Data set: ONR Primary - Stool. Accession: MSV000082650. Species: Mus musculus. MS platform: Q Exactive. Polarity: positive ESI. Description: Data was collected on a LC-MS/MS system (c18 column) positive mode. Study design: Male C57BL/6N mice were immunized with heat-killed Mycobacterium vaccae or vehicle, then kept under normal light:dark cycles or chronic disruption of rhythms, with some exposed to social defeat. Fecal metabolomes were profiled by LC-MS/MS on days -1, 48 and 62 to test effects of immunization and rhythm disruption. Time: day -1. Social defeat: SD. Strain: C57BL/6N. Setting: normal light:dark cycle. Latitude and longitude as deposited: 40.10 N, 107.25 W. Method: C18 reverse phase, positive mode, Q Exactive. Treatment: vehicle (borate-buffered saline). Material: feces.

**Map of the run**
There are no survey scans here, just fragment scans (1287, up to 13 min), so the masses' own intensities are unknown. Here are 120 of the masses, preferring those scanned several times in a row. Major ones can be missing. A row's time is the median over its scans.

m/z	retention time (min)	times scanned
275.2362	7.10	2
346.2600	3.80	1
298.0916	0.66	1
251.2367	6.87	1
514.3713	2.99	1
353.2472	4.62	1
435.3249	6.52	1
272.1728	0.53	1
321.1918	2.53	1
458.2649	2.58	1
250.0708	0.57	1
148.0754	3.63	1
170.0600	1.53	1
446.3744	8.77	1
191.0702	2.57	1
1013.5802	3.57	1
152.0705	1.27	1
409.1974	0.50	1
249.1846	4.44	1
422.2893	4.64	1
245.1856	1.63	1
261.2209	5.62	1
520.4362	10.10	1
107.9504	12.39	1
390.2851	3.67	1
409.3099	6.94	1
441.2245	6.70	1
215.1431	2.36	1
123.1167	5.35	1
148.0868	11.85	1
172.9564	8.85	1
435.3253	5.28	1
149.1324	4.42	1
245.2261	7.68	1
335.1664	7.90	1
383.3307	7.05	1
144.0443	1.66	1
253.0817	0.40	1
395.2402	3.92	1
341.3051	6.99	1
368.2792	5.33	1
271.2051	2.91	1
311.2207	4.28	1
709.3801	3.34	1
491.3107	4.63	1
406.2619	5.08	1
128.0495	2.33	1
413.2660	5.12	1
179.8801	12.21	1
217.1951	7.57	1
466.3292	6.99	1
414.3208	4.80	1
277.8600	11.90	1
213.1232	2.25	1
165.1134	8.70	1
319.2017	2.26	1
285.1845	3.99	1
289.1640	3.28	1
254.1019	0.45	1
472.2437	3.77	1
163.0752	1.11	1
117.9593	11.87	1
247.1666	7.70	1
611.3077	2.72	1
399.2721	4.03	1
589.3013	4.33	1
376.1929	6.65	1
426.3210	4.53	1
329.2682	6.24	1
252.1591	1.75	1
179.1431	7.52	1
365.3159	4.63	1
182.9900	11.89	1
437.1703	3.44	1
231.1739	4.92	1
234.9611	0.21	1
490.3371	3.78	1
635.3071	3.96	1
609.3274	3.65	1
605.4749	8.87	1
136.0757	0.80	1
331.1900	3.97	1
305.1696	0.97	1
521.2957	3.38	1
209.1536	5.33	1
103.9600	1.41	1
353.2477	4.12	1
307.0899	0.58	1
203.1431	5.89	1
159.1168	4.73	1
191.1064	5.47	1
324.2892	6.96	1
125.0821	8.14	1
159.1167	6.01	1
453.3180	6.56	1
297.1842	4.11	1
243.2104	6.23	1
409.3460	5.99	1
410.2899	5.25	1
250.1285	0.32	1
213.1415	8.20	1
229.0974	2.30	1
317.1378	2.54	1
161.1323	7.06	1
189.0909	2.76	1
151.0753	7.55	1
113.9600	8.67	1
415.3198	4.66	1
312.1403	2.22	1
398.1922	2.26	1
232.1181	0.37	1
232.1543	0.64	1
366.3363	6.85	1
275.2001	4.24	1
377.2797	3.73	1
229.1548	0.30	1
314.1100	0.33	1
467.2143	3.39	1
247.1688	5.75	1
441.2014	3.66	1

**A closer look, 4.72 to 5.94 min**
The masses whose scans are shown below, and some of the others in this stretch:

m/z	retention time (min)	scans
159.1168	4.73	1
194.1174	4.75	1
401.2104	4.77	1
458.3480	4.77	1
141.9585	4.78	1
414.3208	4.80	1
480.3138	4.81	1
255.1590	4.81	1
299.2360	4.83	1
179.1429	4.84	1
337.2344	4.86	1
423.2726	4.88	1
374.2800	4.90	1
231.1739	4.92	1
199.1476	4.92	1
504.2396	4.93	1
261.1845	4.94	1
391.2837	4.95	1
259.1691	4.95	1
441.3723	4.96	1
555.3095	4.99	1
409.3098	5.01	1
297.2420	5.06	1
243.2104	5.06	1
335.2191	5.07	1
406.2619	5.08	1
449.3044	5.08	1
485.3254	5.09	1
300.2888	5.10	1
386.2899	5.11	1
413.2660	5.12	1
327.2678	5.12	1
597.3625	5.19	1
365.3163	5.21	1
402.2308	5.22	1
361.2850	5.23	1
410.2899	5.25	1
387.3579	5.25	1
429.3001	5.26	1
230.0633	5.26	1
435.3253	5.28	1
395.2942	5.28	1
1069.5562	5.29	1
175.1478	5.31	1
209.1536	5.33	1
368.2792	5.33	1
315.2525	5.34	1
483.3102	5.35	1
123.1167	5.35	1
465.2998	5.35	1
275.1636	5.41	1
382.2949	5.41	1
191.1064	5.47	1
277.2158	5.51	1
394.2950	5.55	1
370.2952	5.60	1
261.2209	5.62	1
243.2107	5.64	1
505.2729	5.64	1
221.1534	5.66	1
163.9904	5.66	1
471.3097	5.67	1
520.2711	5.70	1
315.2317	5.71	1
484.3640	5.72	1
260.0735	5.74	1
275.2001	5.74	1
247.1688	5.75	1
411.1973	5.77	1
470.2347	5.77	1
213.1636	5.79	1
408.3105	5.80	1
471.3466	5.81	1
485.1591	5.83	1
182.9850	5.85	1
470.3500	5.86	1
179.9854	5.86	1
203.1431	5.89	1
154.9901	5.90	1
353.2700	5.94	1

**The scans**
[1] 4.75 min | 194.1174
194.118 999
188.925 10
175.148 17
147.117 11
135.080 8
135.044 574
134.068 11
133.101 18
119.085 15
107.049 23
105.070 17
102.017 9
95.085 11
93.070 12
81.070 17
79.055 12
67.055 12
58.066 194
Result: [M]+ of C11H16NO2; best candidate, uncertain: (4-carboxyphenyl)methyl-trimethylazanium, C[N+](C)(C)Cc1ccc(C(=O)O)cc1. (p = 0.57).
Candidates for C11H16NO2 [M]+, with the chance of each:
- (4-carboxyphenyl)methyl-trimethylazanium, C[N+](C)(C)Cc1ccc(C(=O)O)cc1 (57%)
- (3-carboxyphenyl)methyl-trimethylazanium, C[N+](C)(C)Cc1cccc(C(=O)O)c1 (6%)
- not listed (37%)
Assigned peaks:
- 58.066 C3H8N+
- 135.044 C8H7O2+
- 194.118 precursor

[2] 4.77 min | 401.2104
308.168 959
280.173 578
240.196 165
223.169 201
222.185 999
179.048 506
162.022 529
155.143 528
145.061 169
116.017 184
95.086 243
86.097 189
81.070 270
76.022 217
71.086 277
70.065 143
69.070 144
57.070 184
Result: C19H33N2O5S+; most likely C19H32N2O5S as [M+H]+. No structure assigned. (p = 0.78). Likely class: Carboxylic acids and derivatives.
Assigned peaks:
- 57.070 C4H9+
- 69.070 C5H9+
- 70.065 C4H8N+
- 71.086 C5H11+
- 76.022 C2H6NS+
- 81.070 C6H9+
- 86.097 C5H12N+
- 95.086 C7H11+
- 116.017 C4H6NOS+
- 145.061 C5H9N2O3+
- 155.143 C10H19O+
- 162.022 C5H8NO3S+
- 222.185 C14H24NO+
- 223.169 C14H23O2+
- 240.196 C14H26NO2+
- 280.173 C16H26NOS+
- 308.168 C17H26NO2S+

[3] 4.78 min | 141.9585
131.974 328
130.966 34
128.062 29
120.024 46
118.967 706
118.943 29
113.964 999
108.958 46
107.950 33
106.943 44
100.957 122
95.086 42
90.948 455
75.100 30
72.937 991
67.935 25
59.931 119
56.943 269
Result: Likely inorganic or metal-containing ion. (p = 0.80)

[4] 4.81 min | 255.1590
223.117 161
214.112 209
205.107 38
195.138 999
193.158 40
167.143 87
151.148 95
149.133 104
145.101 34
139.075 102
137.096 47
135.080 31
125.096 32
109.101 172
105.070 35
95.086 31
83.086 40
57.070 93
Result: C14H23O4+; most likely C14H22O4 as [M+H]+. No structure assigned. (p = 0.87).
Assigned peaks:
- 57.070 C4H9+
- 109.101 C8H13+
- 137.096 C9H13O+
- 139.075 C8H11O2+
- 149.133 C11H17+
- 151.148 C11H19+
- 167.143 C11H19O+
- 193.158 C13H21O+
- 195.138 C12H19O2+

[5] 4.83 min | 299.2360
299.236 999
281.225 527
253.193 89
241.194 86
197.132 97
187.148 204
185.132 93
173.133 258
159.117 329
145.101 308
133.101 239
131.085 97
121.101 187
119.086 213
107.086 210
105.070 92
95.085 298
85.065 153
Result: The ion is C21H31O+. (p = 1.00).
Candidates for C21H32O2 [M+H-H2O]+, with the chance of each:
- 5beta-pregnan-3,20-dione, CC(=O)C1CCC2C3CCC4CC(=O)CCC4(C)C3CCC12C (29%)
- C=C1CCC2C3CCC4CC(C)(O)CCC4(C=O)C3CCC12C (4%)
- not listed (67%)
Assigned peaks:
- 85.065 C5H9O+
- 95.085 C7H11+
- 105.070 C8H9+
- 107.086 C8H11+
- 119.086 C9H11+
- 121.101 C9H13+
- 131.085 C10H11+
- 133.101 C10H13+
- 145.101 C11H13+
- 159.117 C12H15+
- 173.133 C13H17+
- 185.132 C14H17+
- 187.148 C14H19+
- 197.132 C15H17+
- 241.194 C18H25+
- 299.236 precursor

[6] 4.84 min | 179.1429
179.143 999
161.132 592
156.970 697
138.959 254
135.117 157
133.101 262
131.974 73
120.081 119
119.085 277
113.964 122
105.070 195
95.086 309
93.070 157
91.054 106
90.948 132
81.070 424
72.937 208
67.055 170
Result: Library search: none. No formula scored well. Losses from the precursor: H2O to 161.132, C2H6O to 133.101. Small ions: 161.132 C12H17+, 135.117 C10H15+, 133.101 C10H13+, 120.081 C8H10N+, 119.085 C9H11+, 105.070 C8H9+, 95.086 C7H11+, 93.070 C7H9+, 91.054 C7H7+, 81.070 C6H9+, 67.055 C5H7+. Often a marker: 120.081 (phenylalanine immonium), 91.054 (benzyl or tropylium); isomers are possible.

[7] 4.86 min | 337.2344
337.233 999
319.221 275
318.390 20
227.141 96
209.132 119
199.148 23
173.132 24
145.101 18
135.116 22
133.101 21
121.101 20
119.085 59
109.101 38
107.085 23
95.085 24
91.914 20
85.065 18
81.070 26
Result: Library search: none. No formula scored well. Small ions: 133.101 C10H13+, 121.101 C9H13+, 109.101 C8H13+, 107.085 C8H11+, 95.085 C7H11+, 85.065 C5H9O+, 81.070 C6H9+.

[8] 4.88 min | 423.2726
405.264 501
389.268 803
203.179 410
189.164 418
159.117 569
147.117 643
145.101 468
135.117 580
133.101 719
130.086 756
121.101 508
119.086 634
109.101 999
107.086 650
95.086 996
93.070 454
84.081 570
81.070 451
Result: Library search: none. No formula scored well. Losses from the precursor: H2O to 405.264. Small ions: 159.117 C12H15+, 147.117 C11H15+, 145.101 C11H13+, 135.117 C10H15+, 133.101 C10H13+, 130.086 C6H12NO2+, 121.101 C9H13+, 119.086 C9H11+, 109.101 C8H13+, 107.086 C8H11+, 95.086 C7H11+, 93.070 C7H9+, 84.081 C5H10N+, 81.070 C6H9+. Often a marker: 84.081 (lysine or pipecolate immonium); isomers are possible.

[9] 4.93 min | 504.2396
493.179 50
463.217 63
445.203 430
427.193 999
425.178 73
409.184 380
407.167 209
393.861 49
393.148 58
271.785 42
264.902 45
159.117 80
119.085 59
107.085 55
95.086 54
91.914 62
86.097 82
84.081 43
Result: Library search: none. No formula scored well. Small ions: 159.117 C12H15+, 119.085 C9H11+, 107.085 C8H11+, 95.086 C7H11+, 86.097 C5H12N+.

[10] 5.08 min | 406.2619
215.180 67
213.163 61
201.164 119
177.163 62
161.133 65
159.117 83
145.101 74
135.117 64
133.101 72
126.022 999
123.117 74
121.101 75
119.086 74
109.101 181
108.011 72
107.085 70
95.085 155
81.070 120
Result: C20H40NO5S+; most likely C20H39NO5S as [M+H]+. No structure assigned. (p = 0.90). Likely class: Fatty Acyls.
Assigned peaks:
- 81.070 C6H9+
- 95.085 C7H11+
- 107.085 C8H11+
- 108.011 C2H6NO2S+
- 109.101 C8H13+
- 119.086 C9H11+
- 121.101 C9H13+
- 123.117 C9H15+
- 126.022 C2H8NO3S+
- 133.101 C10H13+
- 135.117 C10H15+
- 145.101 C11H13+
- 159.117 C12H15+
- 161.133 C12H17+
- 177.163 C13H21+
- 201.164 C15H21+
- 213.163 C16H21+
- 215.180 C16H23+

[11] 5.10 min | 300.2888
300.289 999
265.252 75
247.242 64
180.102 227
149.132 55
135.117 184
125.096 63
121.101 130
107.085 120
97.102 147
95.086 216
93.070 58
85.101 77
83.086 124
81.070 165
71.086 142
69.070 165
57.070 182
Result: The ion is C18H38NO2+. (p = 0.93).
Assigned peaks:
- 57.070 C4H9+
- 69.070 C5H9+
- 71.086 C5H11+
- 81.070 C6H9+
- 83.086 C6H11+
- 85.101 C6H13+
- 93.070 C7H9+
- 95.086 C7H11+
- 97.102 C7H13+
- 107.085 C8H11+
- 121.101 C9H13+
- 125.096 C8H13O+
- 135.117 C10H15+
- 149.132 C11H17+
- 247.242 C18H31+
- 265.252 C18H33O+
- 300.289 precursor

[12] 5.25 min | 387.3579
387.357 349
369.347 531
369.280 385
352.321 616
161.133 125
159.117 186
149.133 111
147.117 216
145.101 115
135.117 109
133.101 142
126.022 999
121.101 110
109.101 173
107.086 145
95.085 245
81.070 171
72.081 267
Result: C22H47N2O3+; most likely C22H46N2O3 as [M+H]+. No structure assigned. (p = 0.79).
Assigned peaks:
- 72.081 C4H10N+
- 81.070 C6H9+
- 95.085 C7H11+
- 107.086 C8H11+
- 109.101 C8H13+
- 121.101 C9H13+
- 133.101 C10H13+
- 135.117 C10H15+
- 145.101 C11H13+
- 147.117 C11H15+
- 149.133 C11H17+
- 159.117 C12H15+
- 161.133 C12H17+
- 352.321 C22H42NO2+
- 369.347 C22H45N2O2+
- 387.357 precursor

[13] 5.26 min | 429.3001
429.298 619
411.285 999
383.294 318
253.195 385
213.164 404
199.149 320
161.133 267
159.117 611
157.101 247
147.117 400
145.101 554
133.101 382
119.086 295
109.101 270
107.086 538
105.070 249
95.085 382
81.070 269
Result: The ion is C27H41O4+. (p = 1.00).
Assigned peaks:
- 81.070 C6H9+
- 95.085 C7H11+
- 105.070 C8H9+
- 107.086 C8H11+
- 109.101 C8H13+
- 119.086 C9H11+
- 133.101 C10H13+
- 145.101 C11H13+
- 147.117 C11H15+
- 157.101 C12H13+
- 159.117 C12H15+
- 161.133 C12H17+
- 199.149 C15H19+
- 213.164 C16H21+
- 253.195 C19H25+
- 383.294 C26H39O2+
- 429.298 precursor

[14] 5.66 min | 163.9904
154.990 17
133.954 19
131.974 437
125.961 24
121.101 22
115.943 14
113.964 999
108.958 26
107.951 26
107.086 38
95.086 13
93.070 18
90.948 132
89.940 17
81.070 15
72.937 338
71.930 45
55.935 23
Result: Likely inorganic or metal-containing ion. (p = 0.80)

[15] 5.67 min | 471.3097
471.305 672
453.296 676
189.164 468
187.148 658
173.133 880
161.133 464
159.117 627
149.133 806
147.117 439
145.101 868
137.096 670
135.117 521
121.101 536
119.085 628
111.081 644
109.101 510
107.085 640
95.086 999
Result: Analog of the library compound (CC1(C(=O)O)CCC2(C)CCC3(C)C(=C2C1)CC(=O)C1C2(C)CCC(=O)C(C)(C)C2CCC13C); mass difference +1.9793, +O -CH2. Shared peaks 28, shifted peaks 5. That gives C29H42O5 ([M+H]+). The formula is firmer than the structure.
Assigned peaks:
- 95.086 C7H11+
- 107.085 C8H11+
- 109.101 C8H13+
- 111.081 C7H11O+
- 119.085 C9H11+
- 121.101 C9H13+
- 135.117 C10H15+
- 137.096 C9H13O+
- 145.101 C11H13+
- 147.117 C11H15+
- 149.133 C11H17+
- 159.117 C12H15+
- 161.133 C12H17+
- 173.133 C13H17+
- 187.148 C14H19+
- 189.164 C14H21+

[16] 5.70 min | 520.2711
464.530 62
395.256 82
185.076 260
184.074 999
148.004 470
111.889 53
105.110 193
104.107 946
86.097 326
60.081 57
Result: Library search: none. No formula scored well. Small ions: 104.107 C5H14NO+, 86.097 C5H12N+, 60.081 C3H10N+. Often a marker: 104.107 (choline); isomers are possible.

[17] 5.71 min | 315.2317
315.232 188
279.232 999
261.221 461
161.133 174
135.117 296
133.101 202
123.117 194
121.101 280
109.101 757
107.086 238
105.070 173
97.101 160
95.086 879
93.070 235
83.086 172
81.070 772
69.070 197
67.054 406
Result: The ion is C21H31O2+. (p = 0.97).
Assigned peaks:
- 67.054 C5H7+
- 69.070 C5H9+
- 81.070 C6H9+
- 83.086 C6H11+
- 93.070 C7H9+
- 95.086 C7H11+
- 97.101 C7H13+
- 105.070 C8H9+
- 107.086 C8H11+
- 109.101 C8H13+
- 121.101 C9H13+
- 123.117 C9H15+
- 133.101 C10H13+
- 135.117 C10H15+
- 161.133 C12H17+
- 261.221 C18H29O+
- 315.232 precursor

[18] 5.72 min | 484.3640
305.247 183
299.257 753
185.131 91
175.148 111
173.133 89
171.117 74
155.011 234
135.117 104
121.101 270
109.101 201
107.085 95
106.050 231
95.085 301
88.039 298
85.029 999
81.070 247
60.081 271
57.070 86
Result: Fragments are those of a acylcarnitine. Mass fits CAR 20:2;O2, C27H49NO6, as [M+H]+.
Assigned peaks:
- 57.070 C4H9+
- 60.081 C3H10N+
- 81.070 C6H9+
- 85.029 C4H5O2+
- 88.039 C3H6NO2+
- 95.085 C7H11+
- 106.050 C3H8NO3+
- 107.085 C8H11+
- 109.101 C8H13+
- 121.101 C9H13+
- 135.117 C10H15+
- 171.117 C13H15+
- 173.133 C13H17+
- 175.148 C13H19+
- 305.247 C20H33O2+

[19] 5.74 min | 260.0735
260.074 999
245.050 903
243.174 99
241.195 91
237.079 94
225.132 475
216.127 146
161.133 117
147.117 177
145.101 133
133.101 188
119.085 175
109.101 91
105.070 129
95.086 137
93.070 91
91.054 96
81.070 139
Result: C14H14NO2S+; most likely C14H13NO2S as [M+H]+. No structure assigned. A better scan would help confirm this. (p = 0.84).
Assigned peaks:
- 81.070 C6H9+
- 91.054 C7H7+
- 93.070 C7H9+
- 105.070 C8H9+
- 119.085 C9H11+
- 145.101 C11H13+
- 245.050 C13H11NO2S+•
- 260.074 precursor

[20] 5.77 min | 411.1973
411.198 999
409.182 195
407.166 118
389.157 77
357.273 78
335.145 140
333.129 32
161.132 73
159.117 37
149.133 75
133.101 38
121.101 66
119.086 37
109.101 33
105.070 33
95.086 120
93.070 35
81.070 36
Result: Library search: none. Tentative formulas, best first: C16H31N2O10+, score 0.30. Small ions: 161.132 C12H17+, 159.117 C12H15+, 149.133 C11H17+, 133.101 C10H13+, 121.101 C9H13+, 119.086 C9H11+, 109.101 C8H13+, 105.070 C8H9+, 95.086 C7H11+, 93.070 C7H9+, 81.070 C6H9+.

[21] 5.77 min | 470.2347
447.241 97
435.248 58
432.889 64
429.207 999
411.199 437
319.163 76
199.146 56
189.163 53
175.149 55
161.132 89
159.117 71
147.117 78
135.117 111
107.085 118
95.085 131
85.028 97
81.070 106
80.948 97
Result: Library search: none. Tentative formulas, best first: C18H36N3O11+, score 0.10. Small ions: 161.132 C12H17+, 159.117 C12H15+, 147.117 C11H15+, 135.117 C10H15+, 107.085 C8H11+, 95.085 C7H11+, 85.028 C4H5O2+, 81.070 C6H9+.

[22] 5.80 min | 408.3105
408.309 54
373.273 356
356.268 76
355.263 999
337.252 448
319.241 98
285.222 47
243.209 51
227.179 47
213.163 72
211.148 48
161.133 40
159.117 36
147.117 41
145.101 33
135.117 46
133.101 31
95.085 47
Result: Tentatively 7alpha-hydroxy-3-oxo-5beta-cholan-24-oate, CC(CCC(=O)O)C1CCC2C3C(O)CC4CC(=O)CCC4(C)C3CCC12C or a related isomer (C24H38O4, [M+NH4]+). (p = 0.68). Likely class: Steroids and steroid derivatives.
Assigned peaks:
- 95.085 C7H11+
- 135.117 C10H15+
- 147.117 C11H15+
- 211.148 C16H19+
- 213.163 C16H21+
- 319.241 C24H31+
- 337.252 C24H33O+
- 355.263 C24H35O2+
- 373.273 C24H37O3+
- 408.309 precursor

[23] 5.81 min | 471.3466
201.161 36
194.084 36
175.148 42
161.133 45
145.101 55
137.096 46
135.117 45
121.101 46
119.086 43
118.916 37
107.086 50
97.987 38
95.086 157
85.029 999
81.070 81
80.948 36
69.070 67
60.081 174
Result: The ion is C30H47O4+. (p = 0.99). Likely class: Prenol lipids.
Candidates for C30H46O4 [M+H]+, with the chance of each:
- enoxolone, CC1(C(=O)O)CCC2(C)CCC3(C)C(=CC(=O)C4C5(C)CCC(O)C(C)(C)C5CCC43C)C2C1 (18%)
- Lantanolic acid, CC1(C)CCC2(C(=O)O)CCC3(C)C(=CCC4C56CCC(O)(OC5)C(C)(C)C6CCC43C)C2C1 (4%)
- not listed (78%)
Assigned peaks:
- 69.070 C5H9+
- 81.070 C6H9+
- 85.029 C4H5O2+
- 95.086 C7H11+
- 107.086 C8H11+
- 119.086 C9H11+
- 121.101 C9H13+
- 135.117 C10H15+
- 137.096 C9H13O+
- 145.101 C11H13+
- 161.133 C12H17+
- 175.148 C13H19+

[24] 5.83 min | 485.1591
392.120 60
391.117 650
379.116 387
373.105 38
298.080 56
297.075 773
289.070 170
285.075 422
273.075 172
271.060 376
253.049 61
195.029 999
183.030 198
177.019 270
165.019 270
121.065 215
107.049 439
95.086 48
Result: C29H25O7+; most likely C29H24O7 as [M+H]+. No structure assigned. (p = 1.00). Likely class: Diarylheptanoids.
Assigned peaks:
- 95.086 C7H11+
- 107.049 C7H7O+
- 121.065 C8H9O+
- 165.019 C8H5O4+
- 177.019 C9H5O4+
- 183.030 C8H7O5+
- 195.029 C9H7O5+
- 253.049 C15H9O4+
- 271.060 C15H11O5+
- 273.075 C15H13O5+
- 285.075 C16H13O5+
- 289.070 C15H13O6+
- 297.075 C17H13O5+
- 379.116 C22H19O6+
- 391.117 C23H19O6+

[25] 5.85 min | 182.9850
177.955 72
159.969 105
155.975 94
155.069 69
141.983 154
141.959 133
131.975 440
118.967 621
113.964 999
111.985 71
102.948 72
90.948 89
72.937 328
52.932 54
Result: Likely inorganic or metal-containing ion. (p = 0.80)

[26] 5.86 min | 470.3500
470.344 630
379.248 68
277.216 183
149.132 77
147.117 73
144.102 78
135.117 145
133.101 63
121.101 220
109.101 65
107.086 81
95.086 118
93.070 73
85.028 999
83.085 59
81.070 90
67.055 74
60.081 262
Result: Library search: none. No formula scored well. Small ions: 149.132 C11H17+, 147.117 C11H15+, 144.102 C7H14NO2+, 135.117 C10H15+, 133.101 C10H13+, 121.101 C9H13+, 109.101 C8H13+, 107.086 C8H11+, 95.086 C7H11+, 93.070 C7H9+, 85.028 C4H5O2+, 83.085 C6H11+, 81.070 C6H9+, 67.055 C5H7+, 60.081 C3H10N+. Often a marker: 85.028 (the acylcarnitine marker); isomers are possible.

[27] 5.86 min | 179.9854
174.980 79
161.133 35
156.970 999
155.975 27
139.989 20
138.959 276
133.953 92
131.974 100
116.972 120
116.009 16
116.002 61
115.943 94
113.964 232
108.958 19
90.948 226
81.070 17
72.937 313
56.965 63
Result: Reads as iron adduct ion (FeC5H6N3O+). (p = 0.94)

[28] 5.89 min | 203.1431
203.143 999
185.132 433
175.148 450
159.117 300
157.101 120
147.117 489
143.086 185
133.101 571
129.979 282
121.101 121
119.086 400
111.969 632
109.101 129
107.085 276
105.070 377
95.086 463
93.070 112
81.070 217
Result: The ion is C14H19O+. (p = 1.00).
Assigned peaks:
- 81.070 C6H9+
- 93.070 C7H9+
- 95.086 C7H11+
- 105.070 C8H9+
- 107.085 C8H11+
- 109.101 C8H13+
- 119.086 C9H11+
- 121.101 C9H13+
- 133.101 C10H13+
- 143.086 C11H11+
- 147.117 C11H15+
- 157.101 C12H13+
- 159.117 C12H15+
- 175.148 C13H19+
- 185.132 C14H17+
- 203.143 precursor

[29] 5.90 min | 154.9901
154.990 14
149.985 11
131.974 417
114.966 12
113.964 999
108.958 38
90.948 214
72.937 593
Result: Likely inorganic or metal-containing ion. (p = 0.80)

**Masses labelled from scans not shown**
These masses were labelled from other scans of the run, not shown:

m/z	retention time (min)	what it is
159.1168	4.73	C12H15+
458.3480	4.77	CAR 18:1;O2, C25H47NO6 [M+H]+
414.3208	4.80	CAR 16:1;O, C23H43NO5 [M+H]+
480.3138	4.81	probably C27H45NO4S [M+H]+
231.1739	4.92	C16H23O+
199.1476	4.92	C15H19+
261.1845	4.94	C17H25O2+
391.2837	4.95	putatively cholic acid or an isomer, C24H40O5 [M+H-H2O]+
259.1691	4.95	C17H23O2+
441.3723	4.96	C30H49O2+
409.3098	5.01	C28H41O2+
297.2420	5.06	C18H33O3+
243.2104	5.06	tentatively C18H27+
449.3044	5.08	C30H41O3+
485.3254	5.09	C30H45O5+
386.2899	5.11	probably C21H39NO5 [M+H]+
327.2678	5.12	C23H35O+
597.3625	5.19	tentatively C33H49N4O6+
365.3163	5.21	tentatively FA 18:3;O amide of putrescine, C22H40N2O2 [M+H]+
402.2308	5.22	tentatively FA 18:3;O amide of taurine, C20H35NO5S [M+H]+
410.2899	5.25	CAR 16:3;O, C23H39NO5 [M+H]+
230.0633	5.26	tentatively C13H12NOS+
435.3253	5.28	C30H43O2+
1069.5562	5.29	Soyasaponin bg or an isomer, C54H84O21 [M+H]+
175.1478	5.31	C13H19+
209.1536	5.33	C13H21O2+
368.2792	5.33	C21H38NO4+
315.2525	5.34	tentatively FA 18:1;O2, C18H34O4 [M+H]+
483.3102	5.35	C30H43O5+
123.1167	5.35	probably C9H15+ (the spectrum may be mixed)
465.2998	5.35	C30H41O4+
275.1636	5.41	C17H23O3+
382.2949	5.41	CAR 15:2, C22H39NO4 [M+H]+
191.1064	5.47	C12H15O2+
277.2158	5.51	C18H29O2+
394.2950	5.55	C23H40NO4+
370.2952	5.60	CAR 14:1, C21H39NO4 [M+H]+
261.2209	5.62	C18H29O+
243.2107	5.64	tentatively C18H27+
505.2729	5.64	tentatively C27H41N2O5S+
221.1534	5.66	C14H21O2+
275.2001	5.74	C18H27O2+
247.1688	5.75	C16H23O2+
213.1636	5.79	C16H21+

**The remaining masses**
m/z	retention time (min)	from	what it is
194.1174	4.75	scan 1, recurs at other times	tentatively (4-carboxyphenyl)methyl-trimethylazanium, C11H16NO2 [M]+, usually a lab contaminant (perhaps background, or a peak's tail)
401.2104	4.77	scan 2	probably C19H32N2O5S [M+H]+
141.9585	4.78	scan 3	probably an inorganic or metal-containing ion
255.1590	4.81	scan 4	probably C14H22O4 [M+H]+
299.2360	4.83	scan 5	C21H31O+
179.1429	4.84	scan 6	unassigned
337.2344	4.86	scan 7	unassigned
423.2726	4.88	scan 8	unassigned
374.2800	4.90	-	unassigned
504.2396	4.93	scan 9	unassigned
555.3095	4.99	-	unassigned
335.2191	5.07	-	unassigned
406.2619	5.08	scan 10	probably C20H39NO5S [M+H]+
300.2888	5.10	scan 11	C18H38NO2+
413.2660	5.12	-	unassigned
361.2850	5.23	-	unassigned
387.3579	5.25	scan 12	probably C22H46N2O3 [M+H]+
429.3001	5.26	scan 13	C27H41O4+
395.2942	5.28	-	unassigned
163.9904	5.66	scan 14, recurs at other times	probably an inorganic or metal-containing ion (perhaps background, or a peak's tail)
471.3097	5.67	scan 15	probably C29H42O5 [M+H]+
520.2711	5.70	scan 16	unassigned
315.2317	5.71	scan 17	C21H31O2+
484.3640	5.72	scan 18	CAR 20:2;O2, C27H49NO6 [M+H]+
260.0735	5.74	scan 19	probably C14H13NO2S [M+H]+
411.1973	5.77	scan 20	unassigned
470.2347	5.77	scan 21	unassigned
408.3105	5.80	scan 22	tentatively 7alpha-hydroxy-3-oxo-5beta-cholan-24-oate or an isomer, C24H38O4 [M+NH4]+
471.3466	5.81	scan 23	C30H47O4+
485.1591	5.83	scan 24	probably C29H24O7 [M+H]+
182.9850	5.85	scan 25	probably an inorganic or metal-containing ion
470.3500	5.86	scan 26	unassigned
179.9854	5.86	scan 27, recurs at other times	probably an iron adduct ion (perhaps background, or a peak's tail)
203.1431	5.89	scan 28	C14H19O+
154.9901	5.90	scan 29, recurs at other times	probably an inorganic or metal-containing ion (perhaps background, or a peak's tail)
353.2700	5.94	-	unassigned